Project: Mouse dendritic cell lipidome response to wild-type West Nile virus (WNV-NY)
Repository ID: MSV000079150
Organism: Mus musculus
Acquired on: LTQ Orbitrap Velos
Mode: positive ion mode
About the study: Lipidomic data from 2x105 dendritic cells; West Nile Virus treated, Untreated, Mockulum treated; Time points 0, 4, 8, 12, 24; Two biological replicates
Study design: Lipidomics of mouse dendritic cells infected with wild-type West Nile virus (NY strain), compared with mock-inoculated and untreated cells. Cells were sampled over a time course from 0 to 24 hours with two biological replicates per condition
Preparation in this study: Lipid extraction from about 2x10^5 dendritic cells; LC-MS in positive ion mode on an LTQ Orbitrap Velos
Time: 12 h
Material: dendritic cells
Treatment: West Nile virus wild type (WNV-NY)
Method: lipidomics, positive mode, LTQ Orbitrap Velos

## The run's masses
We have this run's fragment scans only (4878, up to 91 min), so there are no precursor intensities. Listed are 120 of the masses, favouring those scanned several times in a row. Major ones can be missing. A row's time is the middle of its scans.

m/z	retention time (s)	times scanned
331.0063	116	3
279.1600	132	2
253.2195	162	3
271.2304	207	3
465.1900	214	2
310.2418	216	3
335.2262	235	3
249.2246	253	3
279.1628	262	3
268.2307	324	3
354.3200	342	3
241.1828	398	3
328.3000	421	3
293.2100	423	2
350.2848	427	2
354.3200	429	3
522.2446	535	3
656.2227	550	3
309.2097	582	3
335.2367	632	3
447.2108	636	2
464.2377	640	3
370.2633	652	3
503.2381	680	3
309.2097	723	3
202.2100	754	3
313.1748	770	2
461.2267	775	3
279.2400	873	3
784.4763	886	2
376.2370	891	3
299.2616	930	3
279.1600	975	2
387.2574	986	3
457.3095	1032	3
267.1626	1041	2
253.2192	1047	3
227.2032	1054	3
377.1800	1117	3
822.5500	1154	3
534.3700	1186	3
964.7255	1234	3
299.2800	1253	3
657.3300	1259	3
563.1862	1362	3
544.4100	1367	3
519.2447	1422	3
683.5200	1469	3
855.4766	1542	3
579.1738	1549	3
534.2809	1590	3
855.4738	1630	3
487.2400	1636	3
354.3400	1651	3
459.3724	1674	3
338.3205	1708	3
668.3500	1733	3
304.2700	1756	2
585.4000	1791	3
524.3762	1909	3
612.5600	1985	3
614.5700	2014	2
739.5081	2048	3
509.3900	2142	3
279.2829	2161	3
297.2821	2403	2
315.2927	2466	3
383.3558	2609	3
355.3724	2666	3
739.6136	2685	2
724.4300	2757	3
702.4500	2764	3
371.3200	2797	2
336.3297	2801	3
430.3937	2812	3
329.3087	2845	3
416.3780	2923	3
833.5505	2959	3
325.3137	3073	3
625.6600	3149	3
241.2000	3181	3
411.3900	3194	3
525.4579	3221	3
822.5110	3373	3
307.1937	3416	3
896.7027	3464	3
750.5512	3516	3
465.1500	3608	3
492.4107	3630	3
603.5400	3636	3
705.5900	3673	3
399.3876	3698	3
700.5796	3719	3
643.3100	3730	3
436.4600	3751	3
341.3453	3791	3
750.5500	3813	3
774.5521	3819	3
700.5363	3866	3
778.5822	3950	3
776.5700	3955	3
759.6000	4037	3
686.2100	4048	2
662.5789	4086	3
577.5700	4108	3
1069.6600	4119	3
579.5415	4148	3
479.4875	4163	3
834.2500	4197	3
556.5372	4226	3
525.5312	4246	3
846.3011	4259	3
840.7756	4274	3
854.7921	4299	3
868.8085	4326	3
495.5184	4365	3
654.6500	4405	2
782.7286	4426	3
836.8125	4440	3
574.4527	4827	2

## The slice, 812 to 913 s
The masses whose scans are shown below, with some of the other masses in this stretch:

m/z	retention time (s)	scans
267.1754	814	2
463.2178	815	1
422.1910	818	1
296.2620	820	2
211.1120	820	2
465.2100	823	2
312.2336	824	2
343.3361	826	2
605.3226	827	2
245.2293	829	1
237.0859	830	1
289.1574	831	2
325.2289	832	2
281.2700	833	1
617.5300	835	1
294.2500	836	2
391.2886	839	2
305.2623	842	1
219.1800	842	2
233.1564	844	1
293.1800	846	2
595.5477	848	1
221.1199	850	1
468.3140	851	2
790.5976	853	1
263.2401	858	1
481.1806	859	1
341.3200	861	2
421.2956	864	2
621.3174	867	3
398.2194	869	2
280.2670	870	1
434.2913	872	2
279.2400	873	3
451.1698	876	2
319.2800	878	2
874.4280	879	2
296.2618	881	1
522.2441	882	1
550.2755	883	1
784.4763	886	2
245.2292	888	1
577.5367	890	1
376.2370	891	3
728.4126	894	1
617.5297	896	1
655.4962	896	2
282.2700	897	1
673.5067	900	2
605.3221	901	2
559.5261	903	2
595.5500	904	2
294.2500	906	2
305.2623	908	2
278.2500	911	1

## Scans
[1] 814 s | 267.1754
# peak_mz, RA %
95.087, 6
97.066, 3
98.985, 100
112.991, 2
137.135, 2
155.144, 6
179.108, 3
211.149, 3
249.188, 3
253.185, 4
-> Ion C12H28O4P+, likely [M+H]+ of C12H27O4P; structure open. Likely class: Organic phosphoric acids and derivatives.
Fragment ions:
- m/z 95.087 C7H11+
- m/z 98.985 H4O4P+
- m/z 155.144 C10H19O+
Ranked candidates for C12H27O4P [M+H]+:
- Tributyl phosphate, CCCCOP(=O)(OCCCC)OCCCC 17%
- Triisobutyl phosphate, CC(C)COP(=O)(OCC(C)C)OCC(C)C 3%
- none of these 80%

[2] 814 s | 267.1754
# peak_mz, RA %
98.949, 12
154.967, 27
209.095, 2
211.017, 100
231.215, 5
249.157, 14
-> Tentative composition C12H28O4P+. This scan alone may not settle the call. Some main peaks are unassigned, so the spectrum may be mixed.

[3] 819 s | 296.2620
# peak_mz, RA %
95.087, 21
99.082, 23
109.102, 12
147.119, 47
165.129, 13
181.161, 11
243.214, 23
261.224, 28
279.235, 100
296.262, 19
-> Ion formula C18H34NO2+; adduct and structure open.
Fragment ions:
- m/z 95.087 C7H11+
- m/z 99.082 C6H11O+
- m/z 109.102 C8H13+
- m/z 147.119 C11H15+
- m/z 165.129 C11H17O+
- m/z 181.161 C12H21O+
- m/z 243.214 C18H27+
- m/z 261.224 C18H29O+
- m/z 279.235 C18H31O2+
- m/z 296.262 precursor

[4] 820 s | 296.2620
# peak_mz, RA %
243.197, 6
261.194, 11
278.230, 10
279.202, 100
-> Tentative composition C18H34NO2+. Some main peaks are unassigned, so the spectrum may be mixed.

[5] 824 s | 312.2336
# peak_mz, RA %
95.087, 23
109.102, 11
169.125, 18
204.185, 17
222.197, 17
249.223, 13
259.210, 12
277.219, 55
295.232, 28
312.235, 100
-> Tentative composition C21H30NO+.

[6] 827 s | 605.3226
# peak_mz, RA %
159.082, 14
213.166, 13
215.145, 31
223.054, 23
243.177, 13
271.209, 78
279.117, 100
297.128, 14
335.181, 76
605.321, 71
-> [M+H]+ of C33H50O6P2: Bis (2,4-di-tert-butylphenyl) pentaerythritol diphosphite, CC(C)(C)c1ccc(OP2OCC3(CO2)COP(Oc2ccc(C(C)(C)C)cc2C(C)(C)C)OC3)c(C(C)(C)C)c1, or an isomer much like it. Likely class: Benzene and substituted derivatives.
Fragment ions:
- m/z 159.082 C11H11O+
- m/z 213.166 C16H21+
- m/z 215.145 C15H19O+
- m/z 243.177 C17H23O+
- m/z 271.209 C19H27O+
- m/z 605.321 precursor
Ranked candidates for C33H50O6P2 [M+H]+:
- Bis (2,4-di-tert-butylphenyl) pentaerythritol diphosphite, CC(C)(C)c1ccc(OP2OCC3(CO2)COP(Oc2ccc(C(C)(C)C)cc2C(C)(C)C)OC3)c(C(C)(C)C)c1 39%
- none of these 61%

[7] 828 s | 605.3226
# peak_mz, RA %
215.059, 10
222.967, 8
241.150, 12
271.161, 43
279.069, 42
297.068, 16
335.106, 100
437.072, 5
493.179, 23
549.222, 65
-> Ion formula C33H51O6P2+; adduct and structure open. This scan alone may not settle the call.

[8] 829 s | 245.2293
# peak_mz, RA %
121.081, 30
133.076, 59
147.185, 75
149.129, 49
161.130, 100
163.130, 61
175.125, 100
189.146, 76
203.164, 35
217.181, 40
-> Tentative composition C18H29+. This scan alone may not settle the call. Some main peaks are unassigned, so the spectrum may be mixed.

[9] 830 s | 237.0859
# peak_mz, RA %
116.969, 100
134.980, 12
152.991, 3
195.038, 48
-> Likely calcium adduct ion: CaC8H21O3S+.

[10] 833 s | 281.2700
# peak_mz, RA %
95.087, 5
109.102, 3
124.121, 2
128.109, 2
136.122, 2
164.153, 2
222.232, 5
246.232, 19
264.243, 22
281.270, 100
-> Tentative composition C18H34NO+. What was isolated is the M+1 isotope of that ion.

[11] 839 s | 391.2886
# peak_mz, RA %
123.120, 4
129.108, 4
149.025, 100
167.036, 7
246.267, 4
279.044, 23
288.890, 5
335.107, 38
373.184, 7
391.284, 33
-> Ion C24H39O4+, likely [M+H]+ of C24H38O4; structure open. Likely class: Benzene and substituted derivatives.
Fragment ions:
- m/z 123.120 C9H15+
- m/z 149.025 C8H5O3+
- m/z 167.036 C8H7O4+
- m/z 391.284 precursor
Ranked candidates for C24H38O4 [M+H]+:
- 2-(8-butyldodecoxycarbonyl)benzoic acid, CCCCC(CCCC)CCCCCCCOC(=O)c1ccccc1C(=O)O 6%
- Dioctyl Phthalate, CCCCCCCCOC(=O)c1ccccc1C(=O)OCCCCCCCC 5%
- 2-hexadecoxycarbonylbenzoic acid, CCCCCCCCCCCCCCCCOC(=O)c1ccccc1C(=O)O 3%
- none of these 86%

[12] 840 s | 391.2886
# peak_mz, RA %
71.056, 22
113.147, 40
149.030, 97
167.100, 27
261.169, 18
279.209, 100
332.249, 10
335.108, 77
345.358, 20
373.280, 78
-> Ion formula C24H39O4+; adduct and structure open. This scan alone may not settle the call. Some main peaks are unassigned, so the spectrum may be mixed.

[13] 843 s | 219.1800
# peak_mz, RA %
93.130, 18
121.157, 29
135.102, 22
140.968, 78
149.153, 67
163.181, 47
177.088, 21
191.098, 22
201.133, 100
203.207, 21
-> No confident formula. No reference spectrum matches.

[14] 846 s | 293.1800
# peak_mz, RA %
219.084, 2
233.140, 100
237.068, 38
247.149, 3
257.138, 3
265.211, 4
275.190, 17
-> Tentative composition C17H25O4+. This scan alone may not settle the call. Some main peaks are unassigned, so the spectrum may be mixed.

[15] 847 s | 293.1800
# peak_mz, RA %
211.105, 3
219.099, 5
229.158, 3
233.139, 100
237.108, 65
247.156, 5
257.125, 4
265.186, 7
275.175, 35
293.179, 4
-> Tentative composition C17H25O4+. This scan alone may not settle the call. Some main peaks are unassigned, so the spectrum may be mixed.

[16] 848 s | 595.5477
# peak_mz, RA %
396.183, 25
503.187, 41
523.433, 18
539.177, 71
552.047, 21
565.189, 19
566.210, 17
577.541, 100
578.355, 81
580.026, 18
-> Neutral losses: H2O to 577.541. No confident formula. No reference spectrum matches.

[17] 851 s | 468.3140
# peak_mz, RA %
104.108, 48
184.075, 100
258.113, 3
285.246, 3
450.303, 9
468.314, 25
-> Lipid: LPC 14:0 (C22H46NO7P, [M+H]+). The spectrum gives chain length, not branching or attachment site.
Fragment ions:
- m/z 104.108 C5H14NO+
- m/z 184.075 C5H15NO4P+
- m/z 450.303 C22H45NO6P+
- m/z 468.314 precursor

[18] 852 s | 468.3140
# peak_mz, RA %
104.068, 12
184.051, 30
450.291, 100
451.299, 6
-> Ion formula C22H47NO7P+; adduct and structure open. This scan alone may not settle the call. Some main peaks are unassigned, so the spectrum may be mixed.

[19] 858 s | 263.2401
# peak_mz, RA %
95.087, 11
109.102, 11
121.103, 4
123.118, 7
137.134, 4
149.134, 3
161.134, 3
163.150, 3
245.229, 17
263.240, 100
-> Ion formula C18H31O+; adduct and structure open. Likely class: Fatty Acyls.
Fragment ions:
- m/z 95.087 C7H11+
- m/z 109.102 C8H13+
- m/z 121.103 C9H13+
- m/z 123.118 C9H15+
- m/z 137.134 C10H17+
- m/z 149.134 C11H17+
- m/z 161.134 C12H17+
- m/z 163.150 C12H19+
- m/z 245.229 C18H29+
- m/z 263.240 precursor

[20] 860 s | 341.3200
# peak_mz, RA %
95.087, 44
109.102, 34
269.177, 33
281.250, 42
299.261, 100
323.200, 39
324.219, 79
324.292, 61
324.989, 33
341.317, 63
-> Neutral losses: NH3 to 324.292. No confident formula. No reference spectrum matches.

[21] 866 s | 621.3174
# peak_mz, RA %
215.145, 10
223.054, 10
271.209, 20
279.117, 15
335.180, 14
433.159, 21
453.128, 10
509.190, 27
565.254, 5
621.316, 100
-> Ion C33H51O7P2+, likely [M+H]+ of C33H50O7P2; structure open. Likely class: Benzene and substituted derivatives.
Fragment ions:
- m/z 215.145 C15H19O+
- m/z 271.209 C19H27O+
- m/z 433.159 C19H31O7P2+
- m/z 453.128 C21H27O7P2+
- m/z 509.190 C25H35O7P2+
- m/z 565.254 C29H43O7P2+
- m/z 621.316 precursor

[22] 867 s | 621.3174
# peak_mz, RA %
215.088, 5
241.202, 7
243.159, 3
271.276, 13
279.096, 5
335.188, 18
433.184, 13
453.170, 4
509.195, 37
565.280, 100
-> Ion formula C33H51O7P2+; adduct and structure open. This scan alone may not settle the call.

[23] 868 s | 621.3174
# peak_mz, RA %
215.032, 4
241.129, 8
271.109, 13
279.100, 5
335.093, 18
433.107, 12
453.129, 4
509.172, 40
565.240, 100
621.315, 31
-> Ion formula C33H51O7P2+; adduct and structure open. This scan alone may not settle the call. Some main peaks are unassigned, so the spectrum may be mixed.

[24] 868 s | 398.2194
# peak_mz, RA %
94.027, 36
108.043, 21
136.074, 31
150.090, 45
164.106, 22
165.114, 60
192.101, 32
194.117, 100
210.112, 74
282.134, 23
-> Tentative formulas, best first: C20H32NO7+, score 0.23. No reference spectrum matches.

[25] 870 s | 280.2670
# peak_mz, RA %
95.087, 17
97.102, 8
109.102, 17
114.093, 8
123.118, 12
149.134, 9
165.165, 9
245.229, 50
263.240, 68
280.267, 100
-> Probably FA 18:2 amide, C18H33NO, as [M+H]+.
Fragment ions:
- m/z 95.087 C7H11+
- m/z 97.102 C7H13+
- m/z 109.102 C8H13+
- m/z 114.093 C6H12NO+
- m/z 123.118 C9H15+
- m/z 149.134 C11H17+
- m/z 165.165 C12H21+
- m/z 245.229 C18H29+
- m/z 263.240 C18H31O+
- m/z 280.267 precursor

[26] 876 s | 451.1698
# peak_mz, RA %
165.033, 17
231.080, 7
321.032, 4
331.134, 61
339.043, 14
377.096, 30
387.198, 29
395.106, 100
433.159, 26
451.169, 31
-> Neutral losses: H2O to 433.159, C4H8 to 395.106. Tentative formulas, best first: C26H28O5P+, score 0.13. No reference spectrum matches.

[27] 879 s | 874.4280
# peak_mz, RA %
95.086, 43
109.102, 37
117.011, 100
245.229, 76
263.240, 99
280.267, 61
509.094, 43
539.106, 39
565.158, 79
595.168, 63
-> No confident formula. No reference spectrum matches.

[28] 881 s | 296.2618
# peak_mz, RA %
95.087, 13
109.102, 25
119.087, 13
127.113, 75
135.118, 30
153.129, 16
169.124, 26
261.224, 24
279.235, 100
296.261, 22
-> Ion formula C18H34NO2+; adduct and structure open.
Fragment ions:
- m/z 95.087 C7H11+
- m/z 109.102 C8H13+
- m/z 119.087 C9H11+
- m/z 127.113 C8H15O+
- m/z 135.118 C10H15+
- m/z 153.129 C10H17O+
- m/z 169.124 C10H17O2+
- m/z 261.224 C18H29O+
- m/z 279.235 C18H31O2+
- m/z 296.261 precursor

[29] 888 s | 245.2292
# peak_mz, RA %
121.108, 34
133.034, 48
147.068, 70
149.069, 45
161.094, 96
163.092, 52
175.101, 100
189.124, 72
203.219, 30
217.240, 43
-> Tentative composition C18H29+. This scan alone may not settle the call. Some main peaks are unassigned, so the spectrum may be mixed.

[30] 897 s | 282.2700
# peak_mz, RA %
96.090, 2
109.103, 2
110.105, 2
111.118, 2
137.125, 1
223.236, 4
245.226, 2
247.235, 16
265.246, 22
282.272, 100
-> Neutral losses: NH3 to 265.246, H2O + NH3 to 247.235. No confident formula. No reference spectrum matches.

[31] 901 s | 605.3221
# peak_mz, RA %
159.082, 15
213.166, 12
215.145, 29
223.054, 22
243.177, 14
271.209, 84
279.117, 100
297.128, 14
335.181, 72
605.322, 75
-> [M+H]+ of C33H50O6P2: Bis (2,4-di-tert-butylphenyl) pentaerythritol diphosphite, CC(C)(C)c1ccc(OP2OCC3(CO2)COP(Oc2ccc(C(C)(C)C)cc2C(C)(C)C)OC3)c(C(C)(C)C)c1, or an isomer much like it. Likely class: Benzene and substituted derivatives.
Fragment ions:
- m/z 159.082 C11H11O+
- m/z 213.166 C16H21+
- m/z 215.145 C15H19O+
- m/z 243.177 C17H23O+
- m/z 271.209 C19H27O+
- m/z 605.322 precursor
Ranked candidates for C33H50O6P2 [M+H]+:
- Bis (2,4-di-tert-butylphenyl) pentaerythritol diphosphite, CC(C)(C)c1ccc(OP2OCC3(CO2)COP(Oc2ccc(C(C)(C)C)cc2C(C)(C)C)OC3)c(C(C)(C)C)c1 39%
- none of these 61%

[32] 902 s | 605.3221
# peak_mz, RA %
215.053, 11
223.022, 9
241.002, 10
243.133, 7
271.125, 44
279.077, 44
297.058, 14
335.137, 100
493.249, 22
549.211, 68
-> [M+H]+ of C33H50O6P2, probably Bis (2,4-di-tert-butylphenyl) pentaerythritol diphosphite, CC(C)(C)c1ccc(OP2OCC3(CO2)COP(Oc2ccc(C(C)(C)C)cc2C(C)(C)C)OC3)c(C(C)(C)C)c1. Likely class: Benzene and substituted derivatives. This scan alone may not settle the call.
Ranked candidates for C33H50O6P2 [M+H]+:
- Bis (2,4-di-tert-butylphenyl) pentaerythritol diphosphite, CC(C)(C)c1ccc(OP2OCC3(CO2)COP(Oc2ccc(C(C)(C)C)cc2C(C)(C)C)OC3)c(C(C)(C)C)c1 73%
- none of these 27%

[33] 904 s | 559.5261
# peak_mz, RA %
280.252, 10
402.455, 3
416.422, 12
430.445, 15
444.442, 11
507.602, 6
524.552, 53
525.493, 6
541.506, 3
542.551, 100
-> Tentative composition C36H67N2O2+. This scan alone may not settle the call. Some main peaks are unassigned, so the spectrum may be mixed.

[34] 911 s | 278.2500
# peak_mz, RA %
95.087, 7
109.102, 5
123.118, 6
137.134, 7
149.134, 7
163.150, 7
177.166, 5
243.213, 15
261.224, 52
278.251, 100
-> Ion formula C18H32NO+; adduct and structure open.
Fragment ions:
- m/z 95.087 C7H11+
- m/z 109.102 C8H13+
- m/z 123.118 C9H15+
- m/z 137.134 C10H17+
- m/z 149.134 C11H17+
- m/z 163.150 C12H19+
- m/z 177.166 C13H21+
- m/z 243.213 C18H27+
- m/z 261.224 C18H29O+
- m/z 278.251 precursor

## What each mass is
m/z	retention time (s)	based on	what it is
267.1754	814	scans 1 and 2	probably C12H27O4P [M+H]+
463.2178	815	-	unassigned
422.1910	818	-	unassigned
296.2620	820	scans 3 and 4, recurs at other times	C18H34NO2+ (perhaps background, or a peak's tail)
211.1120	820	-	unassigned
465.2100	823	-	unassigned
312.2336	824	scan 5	tentatively C21H30NO+
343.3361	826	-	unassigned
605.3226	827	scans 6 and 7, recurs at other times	Bis (2,4-di-tert-butylphenyl) pentaerythritol diphosphite or an isomer, C33H50O6P2 [M+H]+, usually a lab contaminant (perhaps background, or a peak's tail)
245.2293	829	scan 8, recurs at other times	tentatively C18H29+ (the spectrum may be mixed) (perhaps background, or a peak's tail)
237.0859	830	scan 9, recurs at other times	probably a calcium adduct ion (perhaps background, or a peak's tail)
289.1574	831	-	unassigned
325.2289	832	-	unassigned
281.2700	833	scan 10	perhaps an isotope peak of C18H34NO+
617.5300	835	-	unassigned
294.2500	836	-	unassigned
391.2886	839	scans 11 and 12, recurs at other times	probably C24H38O4 [M+H]+ (perhaps background, or a peak's tail)
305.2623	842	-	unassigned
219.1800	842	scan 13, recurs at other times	unassigned (perhaps background, or a peak's tail)
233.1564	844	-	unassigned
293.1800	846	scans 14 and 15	tentatively C17H25O4+ (the spectrum may be mixed)
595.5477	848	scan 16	unassigned
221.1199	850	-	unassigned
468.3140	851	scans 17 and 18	LPC 14:0, C22H46NO7P [M+H]+
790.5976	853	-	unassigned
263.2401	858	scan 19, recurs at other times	C18H31O+ (perhaps background, or a peak's tail)
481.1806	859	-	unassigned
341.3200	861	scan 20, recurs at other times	unassigned (perhaps background, or a peak's tail)
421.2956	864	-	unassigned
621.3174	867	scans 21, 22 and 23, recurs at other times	probably C33H50O7P2 [M+H]+ (perhaps background, or a peak's tail)
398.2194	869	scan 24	unassigned
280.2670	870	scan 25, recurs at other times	likely FA 18:2 amide, C18H33NO [M+H]+ (perhaps background, or a peak's tail)
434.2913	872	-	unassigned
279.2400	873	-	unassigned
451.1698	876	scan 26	unassigned
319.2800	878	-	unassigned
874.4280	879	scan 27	unassigned
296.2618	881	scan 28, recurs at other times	C18H34NO2+ (perhaps background, or a peak's tail)
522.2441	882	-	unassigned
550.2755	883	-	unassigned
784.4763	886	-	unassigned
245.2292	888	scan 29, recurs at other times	tentatively C18H29+ (the spectrum may be mixed) (perhaps background, or a peak's tail)
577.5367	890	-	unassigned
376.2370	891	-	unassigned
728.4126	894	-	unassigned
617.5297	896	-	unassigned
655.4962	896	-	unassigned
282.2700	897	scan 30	unassigned
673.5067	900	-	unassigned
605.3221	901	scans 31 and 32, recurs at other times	Bis (2,4-di-tert-butylphenyl) pentaerythritol diphosphite or an isomer, C33H50O6P2 [M+H]+, usually a lab contaminant (perhaps background, or a peak's tail)
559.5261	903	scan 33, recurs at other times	tentatively C36H67N2O2+ (the spectrum may be mixed) (perhaps background, or a peak's tail)
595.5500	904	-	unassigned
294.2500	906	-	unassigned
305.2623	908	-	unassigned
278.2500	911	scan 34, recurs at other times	C18H32NO+ (perhaps background, or a peak's tail)